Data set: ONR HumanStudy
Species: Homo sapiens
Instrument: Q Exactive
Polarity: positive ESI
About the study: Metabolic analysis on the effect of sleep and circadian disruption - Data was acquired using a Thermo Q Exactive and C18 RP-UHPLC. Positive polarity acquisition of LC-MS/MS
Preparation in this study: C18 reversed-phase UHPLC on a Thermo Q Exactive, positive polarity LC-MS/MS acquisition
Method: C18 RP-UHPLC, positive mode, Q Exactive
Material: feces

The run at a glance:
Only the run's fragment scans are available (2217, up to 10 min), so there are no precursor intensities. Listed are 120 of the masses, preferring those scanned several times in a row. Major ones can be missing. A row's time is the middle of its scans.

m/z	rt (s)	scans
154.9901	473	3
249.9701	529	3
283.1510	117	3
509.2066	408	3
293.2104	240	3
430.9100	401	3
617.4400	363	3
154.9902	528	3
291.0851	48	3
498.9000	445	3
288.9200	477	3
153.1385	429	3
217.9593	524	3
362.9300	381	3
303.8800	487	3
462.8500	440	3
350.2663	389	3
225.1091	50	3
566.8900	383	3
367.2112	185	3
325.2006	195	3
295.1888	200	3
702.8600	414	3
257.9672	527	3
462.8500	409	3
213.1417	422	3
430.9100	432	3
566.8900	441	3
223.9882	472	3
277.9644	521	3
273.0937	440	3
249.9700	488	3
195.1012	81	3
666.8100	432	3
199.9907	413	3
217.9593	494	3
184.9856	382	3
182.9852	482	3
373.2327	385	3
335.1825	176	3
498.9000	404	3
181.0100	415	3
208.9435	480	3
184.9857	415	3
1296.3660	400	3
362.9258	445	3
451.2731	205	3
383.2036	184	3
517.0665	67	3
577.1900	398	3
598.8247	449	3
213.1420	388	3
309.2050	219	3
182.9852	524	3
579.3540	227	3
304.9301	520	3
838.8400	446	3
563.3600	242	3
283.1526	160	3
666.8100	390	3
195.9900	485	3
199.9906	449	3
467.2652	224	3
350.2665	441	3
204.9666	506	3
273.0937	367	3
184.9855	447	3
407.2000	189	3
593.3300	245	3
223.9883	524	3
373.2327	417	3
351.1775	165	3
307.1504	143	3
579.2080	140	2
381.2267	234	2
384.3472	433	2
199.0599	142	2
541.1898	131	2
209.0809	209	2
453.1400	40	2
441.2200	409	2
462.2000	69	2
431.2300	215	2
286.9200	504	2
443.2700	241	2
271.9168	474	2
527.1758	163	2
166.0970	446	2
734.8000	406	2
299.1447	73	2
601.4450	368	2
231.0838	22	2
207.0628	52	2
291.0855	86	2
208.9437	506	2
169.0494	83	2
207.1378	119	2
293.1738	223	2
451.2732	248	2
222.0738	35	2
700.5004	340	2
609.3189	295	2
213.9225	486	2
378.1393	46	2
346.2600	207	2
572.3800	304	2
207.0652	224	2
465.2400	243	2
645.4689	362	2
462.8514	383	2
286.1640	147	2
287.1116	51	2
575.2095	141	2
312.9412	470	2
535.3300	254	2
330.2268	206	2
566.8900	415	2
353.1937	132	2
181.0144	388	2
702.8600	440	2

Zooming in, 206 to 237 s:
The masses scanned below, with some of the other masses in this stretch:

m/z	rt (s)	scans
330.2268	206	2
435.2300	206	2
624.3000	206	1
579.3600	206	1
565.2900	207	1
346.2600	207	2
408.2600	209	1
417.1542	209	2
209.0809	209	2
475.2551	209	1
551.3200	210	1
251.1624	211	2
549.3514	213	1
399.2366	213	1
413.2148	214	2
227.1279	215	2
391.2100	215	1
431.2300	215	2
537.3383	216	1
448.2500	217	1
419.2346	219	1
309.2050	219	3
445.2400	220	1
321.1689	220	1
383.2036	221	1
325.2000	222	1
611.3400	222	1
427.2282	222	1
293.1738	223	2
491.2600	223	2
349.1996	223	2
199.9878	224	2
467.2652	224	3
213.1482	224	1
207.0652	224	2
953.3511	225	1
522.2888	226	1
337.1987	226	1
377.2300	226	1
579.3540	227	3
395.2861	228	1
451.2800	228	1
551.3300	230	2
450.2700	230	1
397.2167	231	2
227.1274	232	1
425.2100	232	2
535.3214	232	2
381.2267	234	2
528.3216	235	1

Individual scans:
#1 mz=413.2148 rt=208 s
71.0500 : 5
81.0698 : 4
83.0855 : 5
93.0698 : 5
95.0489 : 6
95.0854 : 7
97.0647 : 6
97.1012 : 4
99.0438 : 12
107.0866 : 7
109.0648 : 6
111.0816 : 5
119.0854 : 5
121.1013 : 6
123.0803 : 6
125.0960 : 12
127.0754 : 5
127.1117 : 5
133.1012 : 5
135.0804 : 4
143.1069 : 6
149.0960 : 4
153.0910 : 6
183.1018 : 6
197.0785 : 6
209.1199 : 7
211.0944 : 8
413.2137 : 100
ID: C19H34NaO8+; most likely C19H34O8 as [M+Na]+. No structure assigned. A better scan would help confirm this.
Peak formulas, by exact mass:
- m/z 413.2137 precursor
- m/z 197.0785 C8H14NaO4+
- m/z 183.1018 C10H15O3+
- m/z 153.0910 C9H13O2+
- m/z 149.0960 C10H13O+
- m/z 143.1069 C8H15O2+
- m/z 133.1012 C10H13+
- m/z 127.1117 C8H15O+
- m/z 127.0754 C7H11O2+
- m/z 121.1013 C9H13+
- m/z 119.0854 C9H11+
- m/z 111.0816 C7H11O+
- m/z 109.0648 C7H9O+
- m/z 107.0866 C8H11+
- m/z 99.0438 C5H7O2+
- m/z 97.1012 C7H13+
- m/z 97.0647 C6H9O+
- m/z 95.0854 C7H11+
- m/z 95.0489 C6H7O+
- m/z 93.0698 C7H9+
- m/z 83.0855 C6H11+
- m/z 81.0698 C6H9+
- m/z 71.0500 C4H7O+

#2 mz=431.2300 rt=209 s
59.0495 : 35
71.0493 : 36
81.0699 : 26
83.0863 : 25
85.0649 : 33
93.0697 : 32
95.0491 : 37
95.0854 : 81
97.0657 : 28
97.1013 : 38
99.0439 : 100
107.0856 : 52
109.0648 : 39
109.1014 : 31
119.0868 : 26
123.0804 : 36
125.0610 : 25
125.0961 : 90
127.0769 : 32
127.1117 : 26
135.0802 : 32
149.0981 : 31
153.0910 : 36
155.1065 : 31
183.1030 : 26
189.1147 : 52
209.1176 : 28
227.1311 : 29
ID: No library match. No formula scored well. Low-mass fragments fit 125.0610 C7H9O2+, 109.1014 C8H13+, 107.0856 C8H11+, 97.1013 C7H13+, 97.0657 C6H9O+, 95.0854 C7H11+, 93.0697 C7H9+, 83.0863 C6H11+, 81.0699 C6H9+, 59.0495 C3H7O+.

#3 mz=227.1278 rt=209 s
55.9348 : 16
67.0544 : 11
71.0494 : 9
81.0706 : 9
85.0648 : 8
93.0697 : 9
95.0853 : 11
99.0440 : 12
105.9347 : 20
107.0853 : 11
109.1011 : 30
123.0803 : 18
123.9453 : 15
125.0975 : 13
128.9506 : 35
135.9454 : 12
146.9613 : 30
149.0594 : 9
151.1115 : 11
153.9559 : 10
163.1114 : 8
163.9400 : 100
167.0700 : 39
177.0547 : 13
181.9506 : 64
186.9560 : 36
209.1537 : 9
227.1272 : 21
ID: The ion is C12H19O4+. A better scan would help confirm this. Some main peaks are unassigned, so the spectrum may be mixed.

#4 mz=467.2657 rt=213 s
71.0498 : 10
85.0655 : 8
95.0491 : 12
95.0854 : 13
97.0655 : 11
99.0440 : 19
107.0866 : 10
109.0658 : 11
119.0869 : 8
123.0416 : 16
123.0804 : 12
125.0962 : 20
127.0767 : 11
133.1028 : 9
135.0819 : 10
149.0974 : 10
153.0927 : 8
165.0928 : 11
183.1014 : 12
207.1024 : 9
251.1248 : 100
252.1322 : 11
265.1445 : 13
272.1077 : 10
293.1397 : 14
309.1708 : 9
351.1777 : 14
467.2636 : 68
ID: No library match. No formula scored well. Low-mass fragments fit 127.0767 C7H11O2+, 109.0658 C7H9O+, 107.0866 C8H11+, 95.0854 C7H11+.

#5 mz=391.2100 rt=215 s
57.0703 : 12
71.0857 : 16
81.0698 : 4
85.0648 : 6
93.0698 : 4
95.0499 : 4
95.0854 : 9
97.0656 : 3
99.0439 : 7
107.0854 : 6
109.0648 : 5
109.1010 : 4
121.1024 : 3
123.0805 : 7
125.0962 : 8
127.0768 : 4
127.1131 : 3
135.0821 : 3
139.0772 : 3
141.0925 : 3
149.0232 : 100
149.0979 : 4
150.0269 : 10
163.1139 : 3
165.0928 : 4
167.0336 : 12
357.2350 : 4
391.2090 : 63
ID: Best ion formula, uncertain: C20H32NaO6+.
Peak formulas, by exact mass:
- m/z 391.2090 precursor
- m/z 167.0336 C8H7O4+
- m/z 149.0232 C8H5O3+
- m/z 109.1010 C8H13+
- m/z 109.0648 C7H9O+
- m/z 107.0854 C8H11+
- m/z 99.0439 C5H7O2+
- m/z 95.0854 C7H11+
- m/z 93.0698 C7H9+
- m/z 85.0648 C5H9O+
- m/z 81.0698 C6H9+
- m/z 71.0857 C5H11+
- m/z 57.0703 C4H9+

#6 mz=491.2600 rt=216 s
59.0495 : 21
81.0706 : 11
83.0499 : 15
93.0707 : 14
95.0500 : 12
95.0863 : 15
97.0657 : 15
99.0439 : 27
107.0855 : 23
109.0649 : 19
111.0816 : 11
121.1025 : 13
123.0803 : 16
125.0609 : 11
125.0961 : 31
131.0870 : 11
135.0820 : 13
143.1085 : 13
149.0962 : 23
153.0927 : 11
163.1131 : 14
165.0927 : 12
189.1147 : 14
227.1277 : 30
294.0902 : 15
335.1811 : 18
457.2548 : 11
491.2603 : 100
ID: C25H40NaO8+; most likely C25H40O8 as [M+Na]+. No structure assigned. A better scan would help confirm this.
Peak formulas, by exact mass:
- m/z 491.2603 precursor
- m/z 335.1811 C17H28NaO5+
- m/z 227.1277 C12H19O4+
- m/z 149.0962 C10H13O+
- m/z 125.0609 C7H9O2+
- m/z 121.1025 C9H13+
- m/z 111.0816 C7H11O+
- m/z 109.0649 C7H9O+
- m/z 107.0855 C8H11+
- m/z 99.0439 C5H7O2+
- m/z 97.0657 C6H9O+
- m/z 95.0863 C7H11+
- m/z 95.0500 C6H7O+
- m/z 93.0707 C7H9+
- m/z 83.0499 C5H7O+
- m/z 81.0706 C6H9+
- m/z 59.0495 C3H7O+

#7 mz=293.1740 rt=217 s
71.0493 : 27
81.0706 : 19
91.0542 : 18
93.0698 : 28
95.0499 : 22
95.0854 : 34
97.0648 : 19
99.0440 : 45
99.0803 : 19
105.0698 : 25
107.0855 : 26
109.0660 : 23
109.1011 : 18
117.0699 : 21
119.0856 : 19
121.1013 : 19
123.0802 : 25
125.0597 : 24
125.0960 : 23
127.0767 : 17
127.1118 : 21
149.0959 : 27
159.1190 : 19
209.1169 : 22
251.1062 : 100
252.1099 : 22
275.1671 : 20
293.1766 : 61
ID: Best ion formula, uncertain: C17H25O4+. A better scan would help confirm this.
Peak formulas, by exact mass:
- m/z 293.1766 precursor
- m/z 209.1169 C12H17O3+
- m/z 149.0959 C10H13O+
- m/z 127.1118 C8H15O+
- m/z 125.0597 C7H9O2+
- m/z 121.1013 C9H13+
- m/z 119.0856 C9H11+
- m/z 117.0699 C9H9+
- m/z 109.1011 C8H13+
- m/z 109.0660 C7H9O+
- m/z 107.0855 C8H11+
- m/z 105.0698 C8H9+
- m/z 99.0803 C6H11O+
- m/z 99.0440 C5H7O2+
- m/z 97.0648 C6H9O+
- m/z 95.0854 C7H11+
- m/z 95.0499 C6H7O+
- m/z 93.0698 C7H9+
- m/z 91.0542 C7H7+
- m/z 81.0706 C6H9+
- m/z 71.0493 C4H7O+

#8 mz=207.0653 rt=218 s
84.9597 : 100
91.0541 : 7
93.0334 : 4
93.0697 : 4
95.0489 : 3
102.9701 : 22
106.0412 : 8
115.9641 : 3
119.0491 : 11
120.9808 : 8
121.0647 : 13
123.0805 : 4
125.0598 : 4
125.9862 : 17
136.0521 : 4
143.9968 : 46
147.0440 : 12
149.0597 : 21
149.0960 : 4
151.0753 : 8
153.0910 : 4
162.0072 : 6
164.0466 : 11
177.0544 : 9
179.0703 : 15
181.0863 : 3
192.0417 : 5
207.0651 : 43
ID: Best ion formula, uncertain: C11H11O4+. Some main peaks are unassigned, so the spectrum may be mixed.

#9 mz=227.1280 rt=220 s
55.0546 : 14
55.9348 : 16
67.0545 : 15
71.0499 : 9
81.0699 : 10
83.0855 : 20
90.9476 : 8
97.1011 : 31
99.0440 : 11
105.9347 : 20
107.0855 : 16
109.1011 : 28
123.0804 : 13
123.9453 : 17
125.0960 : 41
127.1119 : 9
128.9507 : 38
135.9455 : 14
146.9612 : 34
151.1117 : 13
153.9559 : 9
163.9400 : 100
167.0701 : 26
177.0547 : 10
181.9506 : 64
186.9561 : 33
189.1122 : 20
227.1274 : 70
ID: The ion is C12H19O4+. A better scan would help confirm this. Some main peaks are unassigned, so the spectrum may be mixed.

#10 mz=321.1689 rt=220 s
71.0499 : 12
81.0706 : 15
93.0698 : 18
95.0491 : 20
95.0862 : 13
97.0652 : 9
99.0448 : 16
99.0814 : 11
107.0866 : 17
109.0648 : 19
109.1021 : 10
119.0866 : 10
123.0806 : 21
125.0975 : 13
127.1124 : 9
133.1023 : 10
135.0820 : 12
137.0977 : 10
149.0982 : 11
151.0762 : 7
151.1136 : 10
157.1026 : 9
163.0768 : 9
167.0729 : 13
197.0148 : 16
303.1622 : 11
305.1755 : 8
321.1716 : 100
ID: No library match. No formula scored well. Low-mass fragments fit 109.1021 C8H13+, 107.0866 C8H11+, 99.0814 C6H11O+, 95.0862 C7H11+, 93.0698 C7H9+, 81.0706 C6H9+.

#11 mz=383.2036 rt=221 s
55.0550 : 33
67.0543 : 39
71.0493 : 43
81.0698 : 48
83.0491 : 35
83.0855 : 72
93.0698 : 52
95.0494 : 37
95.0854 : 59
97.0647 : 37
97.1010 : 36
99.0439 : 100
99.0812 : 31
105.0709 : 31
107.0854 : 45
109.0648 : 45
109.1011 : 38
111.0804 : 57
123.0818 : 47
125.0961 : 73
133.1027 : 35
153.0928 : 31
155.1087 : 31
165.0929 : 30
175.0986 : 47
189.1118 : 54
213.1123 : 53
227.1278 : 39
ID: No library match. Candidate ion formulas, none certain: C20H31O7+, score 0.17. Low-mass fragments fit 109.1011 C8H13+, 107.0854 C8H11+, 105.0709 C8H9+, 97.1010 C7H13+, 95.0854 C7H11+, 93.0698 C7H9+, 83.0855 C6H11+, 81.0698 C6H9+, 67.0543 C5H7+, 55.0550 C4H7+.

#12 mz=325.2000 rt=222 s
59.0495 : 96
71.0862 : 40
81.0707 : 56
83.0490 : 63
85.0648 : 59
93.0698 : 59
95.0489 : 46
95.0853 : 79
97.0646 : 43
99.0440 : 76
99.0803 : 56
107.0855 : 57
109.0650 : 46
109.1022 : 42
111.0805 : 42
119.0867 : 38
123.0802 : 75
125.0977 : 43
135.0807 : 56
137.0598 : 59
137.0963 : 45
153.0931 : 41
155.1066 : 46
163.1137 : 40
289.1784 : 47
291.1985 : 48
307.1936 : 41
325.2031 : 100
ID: Best ion formula, uncertain: C18H29O5+. A better scan would help confirm this.
Peak formulas, by exact mass:
- m/z 325.2031 precursor
- m/z 289.1784 C18H25O3+
- m/z 155.1066 C9H15O2+
- m/z 137.0963 C9H13O+
- m/z 137.0598 C8H9O2+
- m/z 119.0867 C9H11+
- m/z 111.0805 C7H11O+
- m/z 109.1022 C8H13+
- m/z 109.0650 C7H9O+
- m/z 107.0855 C8H11+
- m/z 99.0803 C6H11O+
- m/z 99.0440 C5H7O2+
- m/z 97.0646 C6H9O+
- m/z 95.0853 C7H11+
- m/z 95.0489 C6H7O+
- m/z 93.0698 C7H9+
- m/z 85.0648 C5H9O+
- m/z 83.0490 C5H7O+
- m/z 81.0707 C6H9+
- m/z 71.0862 C5H11+
- m/z 59.0495 C3H7O+

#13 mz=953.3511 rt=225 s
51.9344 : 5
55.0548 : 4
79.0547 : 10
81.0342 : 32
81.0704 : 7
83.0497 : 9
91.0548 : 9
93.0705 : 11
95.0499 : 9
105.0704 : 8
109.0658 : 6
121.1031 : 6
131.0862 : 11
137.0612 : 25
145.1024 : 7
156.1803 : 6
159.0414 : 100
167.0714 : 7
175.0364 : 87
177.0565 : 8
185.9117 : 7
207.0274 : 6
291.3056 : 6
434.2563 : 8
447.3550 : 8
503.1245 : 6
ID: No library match. No formula scored well. Low-mass fragments fit 131.0862 C10H11+, 109.0658 C7H9O+, 105.0704 C8H9+, 93.0705 C7H9+, 91.0548 C7H7+, 81.0704 C6H9+, 79.0547 C6H7+.

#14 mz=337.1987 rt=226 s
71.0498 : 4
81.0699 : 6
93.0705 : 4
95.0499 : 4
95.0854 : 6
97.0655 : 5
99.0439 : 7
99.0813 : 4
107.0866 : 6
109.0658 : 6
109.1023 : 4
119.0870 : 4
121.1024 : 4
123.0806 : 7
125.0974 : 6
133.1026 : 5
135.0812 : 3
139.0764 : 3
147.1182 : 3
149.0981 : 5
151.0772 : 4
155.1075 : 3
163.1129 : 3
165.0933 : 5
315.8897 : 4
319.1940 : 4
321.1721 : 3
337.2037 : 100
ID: Formula only (level 4): ion C19H29O5+; adduct uncertain.
Peak formulas, by exact mass:
- m/z 337.2037 precursor
- m/z 321.1721 C18H25O5+
- m/z 163.1129 C11H15O+
- m/z 155.1075 C9H15O2+
- m/z 147.1182 C11H15+
- m/z 139.0764 C8H11O2+
- m/z 121.1024 C9H13+
- m/z 109.1023 C8H13+
- m/z 109.0658 C7H9O+
- m/z 107.0866 C8H11+
- m/z 99.0813 C6H11O+
- m/z 99.0439 C5H7O2+
- m/z 97.0655 C6H9O+
- m/z 95.0854 C7H11+
- m/z 95.0499 C6H7O+
- m/z 93.0705 C7H9+
- m/z 81.0699 C6H9+
- m/z 71.0498 C4H7O+

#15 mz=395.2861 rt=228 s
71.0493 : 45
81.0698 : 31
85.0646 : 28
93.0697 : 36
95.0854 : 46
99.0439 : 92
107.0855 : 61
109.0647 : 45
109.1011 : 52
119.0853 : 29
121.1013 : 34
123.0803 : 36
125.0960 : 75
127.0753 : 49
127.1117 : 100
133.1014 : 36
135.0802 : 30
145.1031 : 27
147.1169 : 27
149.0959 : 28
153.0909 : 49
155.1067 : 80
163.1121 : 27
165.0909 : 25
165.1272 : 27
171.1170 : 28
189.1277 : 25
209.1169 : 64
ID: Best ion formula, uncertain: C22H39N2O4+. A better scan would help confirm this.
Peak formulas, by exact mass:
- m/z 209.1169 C12H17O3+
- m/z 189.1277 C13H17O+
- m/z 171.1170 C13H15+
- m/z 165.1272 C11H17O+
- m/z 165.0909 C10H13O2+
- m/z 163.1121 C11H15O+
- m/z 155.1067 C9H15O2+
- m/z 153.0909 C9H13O2+
- m/z 149.0959 C10H13O+
- m/z 147.1169 C11H15+
- m/z 133.1014 C10H13+
- m/z 127.1117 C8H15O+
- m/z 127.0753 C7H11O2+
- m/z 121.1013 C9H13+
- m/z 119.0853 C9H11+
- m/z 109.1011 C8H13+
- m/z 109.0647 C7H9O+
- m/z 107.0855 C8H11+
- m/z 99.0439 C5H7O2+
- m/z 95.0854 C7H11+
- m/z 93.0697 C7H9+
- m/z 85.0646 C5H9O+
- m/z 81.0698 C6H9+
- m/z 71.0493 C4H7O+

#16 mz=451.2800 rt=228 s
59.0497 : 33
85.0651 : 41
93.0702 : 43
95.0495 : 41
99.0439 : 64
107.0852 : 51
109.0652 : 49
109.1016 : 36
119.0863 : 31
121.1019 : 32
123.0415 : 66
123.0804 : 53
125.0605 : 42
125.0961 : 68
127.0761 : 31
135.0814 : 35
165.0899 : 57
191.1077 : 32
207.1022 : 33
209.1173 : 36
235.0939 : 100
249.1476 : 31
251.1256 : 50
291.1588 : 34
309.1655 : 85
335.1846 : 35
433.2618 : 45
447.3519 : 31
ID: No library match. No formula scored well. Low-mass fragments fit 125.0605 C7H9O2+, 121.1019 C9H13+, 119.0863 C9H11+, 109.1016 C8H13+, 93.0702 C7H9+, 59.0497 C3H7O+.

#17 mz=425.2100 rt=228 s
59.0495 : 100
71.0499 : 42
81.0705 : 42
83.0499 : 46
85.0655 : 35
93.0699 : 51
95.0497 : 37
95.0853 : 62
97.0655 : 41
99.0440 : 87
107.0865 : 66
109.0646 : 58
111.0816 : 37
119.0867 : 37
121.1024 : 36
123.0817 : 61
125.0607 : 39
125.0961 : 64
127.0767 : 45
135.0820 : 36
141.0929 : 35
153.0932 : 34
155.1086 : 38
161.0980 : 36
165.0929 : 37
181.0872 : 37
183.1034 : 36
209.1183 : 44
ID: Best ion formula, uncertain: C20H34NaO8+. This ion alone may not settle the call.
Peak formulas, by exact mass:
- m/z 209.1183 C12H17O3+
- m/z 181.0872 C10H13O3+
- m/z 127.0767 C7H11O2+
- m/z 125.0607 C7H9O2+
- m/z 121.1024 C9H13+
- m/z 119.0867 C9H11+
- m/z 111.0816 C7H11O+
- m/z 109.0646 C7H9O+
- m/z 107.0865 C8H11+
- m/z 99.0440 C5H7O2+
- m/z 97.0655 C6H9O+
- m/z 95.0853 C7H11+
- m/z 95.0497 C6H7O+
- m/z 93.0699 C7H9+
- m/z 85.0655 C5H9O+
- m/z 83.0499 C5H7O+
- m/z 81.0705 C6H9+
- m/z 71.0499 C4H7O+
- m/z 59.0495 C3H7O+

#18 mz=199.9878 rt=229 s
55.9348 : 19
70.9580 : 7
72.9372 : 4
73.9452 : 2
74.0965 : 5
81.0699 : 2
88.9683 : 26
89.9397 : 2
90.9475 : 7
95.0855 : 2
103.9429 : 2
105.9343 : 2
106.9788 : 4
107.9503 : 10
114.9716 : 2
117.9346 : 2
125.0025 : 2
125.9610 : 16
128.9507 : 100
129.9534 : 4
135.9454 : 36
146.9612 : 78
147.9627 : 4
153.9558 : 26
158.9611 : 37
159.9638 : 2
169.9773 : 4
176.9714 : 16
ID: Likely inorganic or metal-containing ion.

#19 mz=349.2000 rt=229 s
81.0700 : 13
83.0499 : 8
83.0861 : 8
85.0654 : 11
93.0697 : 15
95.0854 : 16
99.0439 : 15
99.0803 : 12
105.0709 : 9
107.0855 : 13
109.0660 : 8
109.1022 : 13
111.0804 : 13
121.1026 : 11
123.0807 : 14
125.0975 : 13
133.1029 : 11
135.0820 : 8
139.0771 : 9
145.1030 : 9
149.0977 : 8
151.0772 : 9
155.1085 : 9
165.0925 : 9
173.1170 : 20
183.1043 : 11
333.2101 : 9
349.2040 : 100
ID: Best ion formula, uncertain: C20H29O5+. A better scan would help confirm this.
Peak formulas, by exact mass:
- m/z 349.2040 precursor
- m/z 173.1170 C9H17O3+
- m/z 111.0804 C7H11O+
- m/z 109.1022 C8H13+
- m/z 109.0660 C7H9O+
- m/z 107.0855 C8H11+
- m/z 105.0709 C8H9+
- m/z 99.0803 C6H11O+
- m/z 99.0439 C5H7O2+
- m/z 95.0854 C7H11+
- m/z 93.0697 C7H9+
- m/z 85.0654 C5H9O+
- m/z 83.0861 C6H11+
- m/z 83.0499 C5H7O+
- m/z 81.0700 C6H9+

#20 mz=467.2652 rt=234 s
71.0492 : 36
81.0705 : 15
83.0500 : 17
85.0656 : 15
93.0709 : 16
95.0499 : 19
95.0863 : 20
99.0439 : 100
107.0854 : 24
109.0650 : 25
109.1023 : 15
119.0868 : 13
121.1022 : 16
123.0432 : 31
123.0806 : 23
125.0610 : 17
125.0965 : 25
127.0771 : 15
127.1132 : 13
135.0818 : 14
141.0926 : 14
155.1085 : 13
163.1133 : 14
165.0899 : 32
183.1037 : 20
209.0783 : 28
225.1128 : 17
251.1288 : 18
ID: Best ion formula, uncertain: C25H39O8+. This ion alone may not settle the call.
Peak formulas, by exact mass:
- m/z 251.1288 C14H19O4+
- m/z 225.1128 C12H17O4+
- m/z 165.0899 C10H13O2+
- m/z 125.0610 C7H9O2+
- m/z 123.0432 C7H7O2+
- m/z 121.1022 C9H13+
- m/z 119.0868 C9H11+
- m/z 109.1023 C8H13+
- m/z 109.0650 C7H9O+
- m/z 107.0854 C8H11+
- m/z 99.0439 C5H7O2+
- m/z 95.0863 C7H11+
- m/z 95.0499 C6H7O+
- m/z 93.0709 C7H9+
- m/z 85.0656 C5H9O+
- m/z 83.0500 C5H7O+
- m/z 81.0705 C6H9+
- m/z 71.0492 C4H7O+

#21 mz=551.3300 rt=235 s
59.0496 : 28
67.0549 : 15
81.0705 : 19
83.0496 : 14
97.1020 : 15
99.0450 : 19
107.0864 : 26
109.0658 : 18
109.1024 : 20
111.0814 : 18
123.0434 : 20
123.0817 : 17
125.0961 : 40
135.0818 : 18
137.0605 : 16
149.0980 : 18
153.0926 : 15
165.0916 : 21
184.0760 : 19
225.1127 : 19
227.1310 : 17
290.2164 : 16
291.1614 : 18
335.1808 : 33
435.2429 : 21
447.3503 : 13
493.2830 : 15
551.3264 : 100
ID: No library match. Candidate ion formulas, none certain: C33H47N2O3S+, score 0.26. Low-mass fragments fit 111.0814 C7H11O+, 109.1024 C8H13+, 109.0658 C7H9O+, 107.0864 C8H11+, 99.0450 C5H7O2+, 97.1020 C7H13+, 81.0705 C6H9+, 67.0549 C5H7+, 59.0496 C3H7O+.

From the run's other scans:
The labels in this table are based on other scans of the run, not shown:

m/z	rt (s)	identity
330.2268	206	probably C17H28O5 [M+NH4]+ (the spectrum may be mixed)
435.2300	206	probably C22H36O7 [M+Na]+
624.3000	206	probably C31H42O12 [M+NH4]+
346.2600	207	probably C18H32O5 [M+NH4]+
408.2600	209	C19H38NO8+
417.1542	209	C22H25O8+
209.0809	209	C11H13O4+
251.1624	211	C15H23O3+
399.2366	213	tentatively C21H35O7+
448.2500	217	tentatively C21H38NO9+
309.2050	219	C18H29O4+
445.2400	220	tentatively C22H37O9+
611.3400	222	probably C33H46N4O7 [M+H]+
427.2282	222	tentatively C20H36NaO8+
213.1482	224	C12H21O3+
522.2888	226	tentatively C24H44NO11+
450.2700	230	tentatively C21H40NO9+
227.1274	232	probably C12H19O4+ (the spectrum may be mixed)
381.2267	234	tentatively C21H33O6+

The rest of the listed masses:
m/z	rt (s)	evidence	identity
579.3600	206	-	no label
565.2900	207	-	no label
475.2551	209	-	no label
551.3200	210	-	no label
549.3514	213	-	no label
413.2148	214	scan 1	probably C19H34O8 [M+Na]+
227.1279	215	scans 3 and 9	probably C12H19O4+ (the spectrum may be mixed)
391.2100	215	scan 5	tentatively C20H32NaO6+
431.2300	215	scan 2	no label
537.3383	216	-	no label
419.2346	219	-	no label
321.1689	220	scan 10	no label
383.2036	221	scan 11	no label
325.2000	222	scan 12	tentatively C18H29O5+
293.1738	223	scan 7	tentatively C17H25O4+
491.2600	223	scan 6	probably C25H40O8 [M+Na]+
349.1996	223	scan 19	tentatively C20H29O5+
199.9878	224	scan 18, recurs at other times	probably an inorganic or metal-containing ion (perhaps background, or a peak's tail)
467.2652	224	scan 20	tentatively C25H39O8+
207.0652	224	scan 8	tentatively C11H11O4+ (the spectrum may be mixed)
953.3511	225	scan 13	no label
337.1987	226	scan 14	C19H29O5+
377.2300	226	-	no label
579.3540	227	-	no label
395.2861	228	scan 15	tentatively C22H39N2O4+
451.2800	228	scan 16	no label
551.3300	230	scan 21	no label
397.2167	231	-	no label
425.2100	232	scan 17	tentatively C20H34NaO8+
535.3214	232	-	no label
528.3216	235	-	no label